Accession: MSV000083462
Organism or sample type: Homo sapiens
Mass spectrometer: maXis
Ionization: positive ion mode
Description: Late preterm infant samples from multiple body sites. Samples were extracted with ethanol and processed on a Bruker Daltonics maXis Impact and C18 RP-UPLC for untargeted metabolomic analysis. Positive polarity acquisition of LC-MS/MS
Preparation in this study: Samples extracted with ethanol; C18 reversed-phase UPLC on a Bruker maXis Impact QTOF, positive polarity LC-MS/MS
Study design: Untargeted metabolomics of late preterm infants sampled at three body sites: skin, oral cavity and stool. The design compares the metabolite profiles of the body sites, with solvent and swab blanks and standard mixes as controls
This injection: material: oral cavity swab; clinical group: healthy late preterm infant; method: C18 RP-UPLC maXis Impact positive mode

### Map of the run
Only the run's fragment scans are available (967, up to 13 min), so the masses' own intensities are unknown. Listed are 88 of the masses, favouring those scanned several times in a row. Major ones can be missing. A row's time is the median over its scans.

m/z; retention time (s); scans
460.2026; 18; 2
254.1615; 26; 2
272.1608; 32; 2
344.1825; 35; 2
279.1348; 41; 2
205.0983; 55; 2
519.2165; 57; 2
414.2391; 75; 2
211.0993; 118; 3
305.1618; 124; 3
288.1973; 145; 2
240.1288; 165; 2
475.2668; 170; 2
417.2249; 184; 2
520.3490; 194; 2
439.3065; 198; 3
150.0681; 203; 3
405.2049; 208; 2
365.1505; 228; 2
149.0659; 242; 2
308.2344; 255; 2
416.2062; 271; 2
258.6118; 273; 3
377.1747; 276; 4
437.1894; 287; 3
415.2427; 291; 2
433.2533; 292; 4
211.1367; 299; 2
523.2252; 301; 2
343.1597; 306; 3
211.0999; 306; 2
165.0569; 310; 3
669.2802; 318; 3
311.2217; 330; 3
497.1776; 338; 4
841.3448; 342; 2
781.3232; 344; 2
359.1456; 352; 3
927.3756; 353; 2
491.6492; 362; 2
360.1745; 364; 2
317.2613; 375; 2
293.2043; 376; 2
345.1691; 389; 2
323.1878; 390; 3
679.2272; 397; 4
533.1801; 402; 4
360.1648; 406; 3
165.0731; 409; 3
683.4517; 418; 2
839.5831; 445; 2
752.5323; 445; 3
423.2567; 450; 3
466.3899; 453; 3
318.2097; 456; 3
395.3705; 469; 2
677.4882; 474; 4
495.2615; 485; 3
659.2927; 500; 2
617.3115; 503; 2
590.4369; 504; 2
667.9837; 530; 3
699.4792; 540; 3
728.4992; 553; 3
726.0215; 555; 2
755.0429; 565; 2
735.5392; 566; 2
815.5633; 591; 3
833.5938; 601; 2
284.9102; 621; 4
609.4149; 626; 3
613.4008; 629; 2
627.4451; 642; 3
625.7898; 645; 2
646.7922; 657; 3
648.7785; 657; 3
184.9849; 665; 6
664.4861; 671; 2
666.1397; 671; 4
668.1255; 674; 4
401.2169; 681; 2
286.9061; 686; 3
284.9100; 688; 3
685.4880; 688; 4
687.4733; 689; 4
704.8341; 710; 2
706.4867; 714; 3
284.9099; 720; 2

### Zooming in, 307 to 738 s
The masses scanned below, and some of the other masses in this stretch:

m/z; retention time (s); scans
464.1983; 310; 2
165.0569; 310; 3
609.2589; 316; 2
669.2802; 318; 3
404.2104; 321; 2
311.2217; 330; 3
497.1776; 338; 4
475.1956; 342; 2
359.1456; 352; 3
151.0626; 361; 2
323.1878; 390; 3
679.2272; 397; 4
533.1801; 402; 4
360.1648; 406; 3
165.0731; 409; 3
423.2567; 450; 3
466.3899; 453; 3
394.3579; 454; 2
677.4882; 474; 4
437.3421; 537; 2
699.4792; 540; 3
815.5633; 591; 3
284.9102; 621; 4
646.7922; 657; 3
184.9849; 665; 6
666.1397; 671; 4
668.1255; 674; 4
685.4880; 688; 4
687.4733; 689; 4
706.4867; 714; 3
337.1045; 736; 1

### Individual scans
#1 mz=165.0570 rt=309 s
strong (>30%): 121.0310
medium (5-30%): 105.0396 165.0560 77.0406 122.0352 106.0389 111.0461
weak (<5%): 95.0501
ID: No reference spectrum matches. Formula candidates: C6H13O3S+, score 0.11. Fragments with one fitting formula: 111.0461 C6H7O2+.

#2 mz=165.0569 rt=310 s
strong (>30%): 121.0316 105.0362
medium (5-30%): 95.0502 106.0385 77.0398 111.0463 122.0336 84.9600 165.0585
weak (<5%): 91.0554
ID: Ion formula probably C9H9O3+. A better scan would help confirm this. Some main peaks are unassigned, so the spectrum may be mixed.

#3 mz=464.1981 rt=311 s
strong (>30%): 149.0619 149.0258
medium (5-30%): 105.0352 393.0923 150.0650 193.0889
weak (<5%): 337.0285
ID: The ion is C23H30NO9+. Likely class: Benzene and substituted derivatives.
Assigned peaks:
149.0619: C9H9O2+
105.0352: C7H5O+

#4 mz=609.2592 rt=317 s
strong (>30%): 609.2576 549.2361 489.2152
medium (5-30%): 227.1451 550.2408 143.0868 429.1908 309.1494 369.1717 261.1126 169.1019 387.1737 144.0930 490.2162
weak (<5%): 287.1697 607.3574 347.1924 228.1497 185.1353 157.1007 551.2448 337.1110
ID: Ion C28H42NaO13+, likely [M+Na]+ of C28H42O13; structure open. A better scan would help confirm this.
Assigned peaks:
609.2576: C28H42NaO13+ (precursor)
429.1908: C22H30NaO7+
369.1717: C20H26NaO5+
227.1451: C16H19O+
169.1019: C13H13+
143.0868: C11H11+

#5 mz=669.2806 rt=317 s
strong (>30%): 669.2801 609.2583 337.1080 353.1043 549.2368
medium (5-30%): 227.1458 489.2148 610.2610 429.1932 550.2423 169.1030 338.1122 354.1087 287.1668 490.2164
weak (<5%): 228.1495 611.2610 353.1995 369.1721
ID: Ion formula probably C30H46NaO15+.
Assigned peaks:
669.2801: C30H46NaO15+ (precursor)
353.1995: C19H29O6+
287.1668: C18H23O3+
227.1458: C16H19O+
169.1030: C13H13+

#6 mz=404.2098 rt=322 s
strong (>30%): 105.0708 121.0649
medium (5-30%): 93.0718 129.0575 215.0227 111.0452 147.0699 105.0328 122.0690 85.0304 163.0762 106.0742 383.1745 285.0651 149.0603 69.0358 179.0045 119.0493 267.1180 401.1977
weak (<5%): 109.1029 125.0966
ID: Ion C22H30NO6+, likely [M+NH4]+ of C22H26O6; structure open.
Assigned peaks:
163.0762: C10H11O2+
149.0603: C9H9O2+
125.0966: C8H13O+
121.0649: C8H9O+
119.0493: C8H7O+
111.0452: C6H7O2+
109.1029: C8H13+
105.0708: C8H9+
105.0328: C7H5O+
93.0718: C7H9+
85.0304: C4H5O2+
Ranked candidates for C22H26O6 [M+NH4]+:
47% Cc1ccc(C2OC3COC(c4ccc(C)cc4)OC3C(C(O)CO)O2)cc1
9% Cc1ccc(C2OCC(C(O)C(O)C3COC(c4ccc(C)cc4)O3)O2)cc1
4% Cc1ccccc1C1OC2COC(c3ccccc3C)OC2C(C(O)CO)O1
3% Cc1ccc(C2OCC(C3OC(c4ccc(C)cc4)OC3C(O)CO)O2)cc1
37% something else

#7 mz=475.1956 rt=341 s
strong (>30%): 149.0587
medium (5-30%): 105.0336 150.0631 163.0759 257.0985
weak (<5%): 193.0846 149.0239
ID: The ion is C25H31O9+. Likely class: Benzene and substituted derivatives. Another ion of the same compound would help confirm this.
Assigned peaks:
257.0985: C19H13O+
193.0846: C11H13O3+
163.0759: C10H11O2+
149.0587: C9H9O2+
149.0239: C8H5O3+
105.0336: C7H5O+

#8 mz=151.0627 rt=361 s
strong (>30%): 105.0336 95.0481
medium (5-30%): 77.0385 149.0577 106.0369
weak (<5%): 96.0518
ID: Ion C6H7N4O+, likely [M+H]+ of C6H6N4O; structure open.

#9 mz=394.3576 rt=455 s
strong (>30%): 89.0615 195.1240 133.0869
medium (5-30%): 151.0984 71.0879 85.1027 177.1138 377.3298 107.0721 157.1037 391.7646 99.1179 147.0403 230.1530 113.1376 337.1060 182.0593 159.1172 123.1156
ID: Ion C21H48NO5+, likely [M+NH4]+ of C21H44O5; structure open. Likely class: Organooxygen compounds.
Assigned peaks:
377.3298: C21H45O5+ (loss of NH3)
195.1240: C8H19O5+
159.1172: C12H15+
151.0984: C6H15O4+
123.1156: C9H15+
107.0721: C4H11O3+
99.1179: C7H15+
85.1027: C6H13+
Ranked candidates for C21H44O5 [M+NH4]+:
13% 2-[2-[2-(2-tridecoxyethoxy)ethoxy]ethoxy]ethanol, CCCCCCCCCCCCCOCCOCCOCCOCCO
6% 2-[2-[2-(2-tridecan-7-yloxyethoxy)ethoxy]ethoxy]ethanol, CCCCCCC(CCCCCC)OCCOCCOCCOCCO
4% CCCCCCCCCCCC(C)OCCOCCOCCOCCO (in silico)
77% something else

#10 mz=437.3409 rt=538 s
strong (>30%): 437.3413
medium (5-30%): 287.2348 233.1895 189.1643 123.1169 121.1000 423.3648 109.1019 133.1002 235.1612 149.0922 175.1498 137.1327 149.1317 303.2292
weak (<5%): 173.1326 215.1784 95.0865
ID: The ion is C30H45O2+.
Assigned peaks:
437.3413: C30H45O2+ (precursor)
303.2292: C20H31O2+
287.2348: C20H31O+
233.1895: C16H25O+
215.1784: C16H23+
189.1643: C14H21+
175.1498: C13H19+
173.1326: C13H17+
149.1317: C11H17+
137.1327: C10H17+
133.1002: C10H13+
123.1169: C9H15+
121.1000: C9H13+
109.1019: C8H13+
95.0865: C7H11+

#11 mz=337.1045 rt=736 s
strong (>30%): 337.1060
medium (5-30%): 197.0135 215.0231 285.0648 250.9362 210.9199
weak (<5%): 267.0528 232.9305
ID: Ion formula probably C18H18NaO5+. A better scan would help confirm this.

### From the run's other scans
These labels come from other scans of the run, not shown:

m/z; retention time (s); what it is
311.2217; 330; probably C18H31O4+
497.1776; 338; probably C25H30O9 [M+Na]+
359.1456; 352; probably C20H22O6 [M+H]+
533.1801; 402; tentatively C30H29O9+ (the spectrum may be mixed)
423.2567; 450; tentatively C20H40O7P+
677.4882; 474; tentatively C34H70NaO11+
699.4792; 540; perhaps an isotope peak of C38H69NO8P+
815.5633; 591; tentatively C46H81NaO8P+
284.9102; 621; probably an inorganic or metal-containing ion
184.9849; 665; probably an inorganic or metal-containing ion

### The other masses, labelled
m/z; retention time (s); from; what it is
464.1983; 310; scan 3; C23H30NO9+
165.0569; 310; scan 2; tentatively C9H9O3+ (the spectrum may be mixed)
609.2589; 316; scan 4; probably C28H42O13 [M+Na]+
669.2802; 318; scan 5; tentatively C30H46NaO15+
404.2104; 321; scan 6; probably C22H26O6 [M+NH4]+
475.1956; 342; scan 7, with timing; probably [M+H]+ of the molecule that gives 497.1776 (C25H30O9)
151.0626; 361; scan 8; probably C6H6N4O [M+H]+
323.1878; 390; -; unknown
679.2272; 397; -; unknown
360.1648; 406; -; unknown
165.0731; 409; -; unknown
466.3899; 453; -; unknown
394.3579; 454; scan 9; probably C21H44O5 [M+NH4]+
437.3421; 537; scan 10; C30H45O2+
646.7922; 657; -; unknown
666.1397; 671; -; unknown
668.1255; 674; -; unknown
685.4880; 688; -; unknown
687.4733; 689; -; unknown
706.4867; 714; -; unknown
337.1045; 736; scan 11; tentatively C18H18NaO5+

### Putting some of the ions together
- At 338 s, 2 masses probably come from one molecule, C25H30O9: 497.1776 [M+Na]+ and 475.1956 [M+H]+.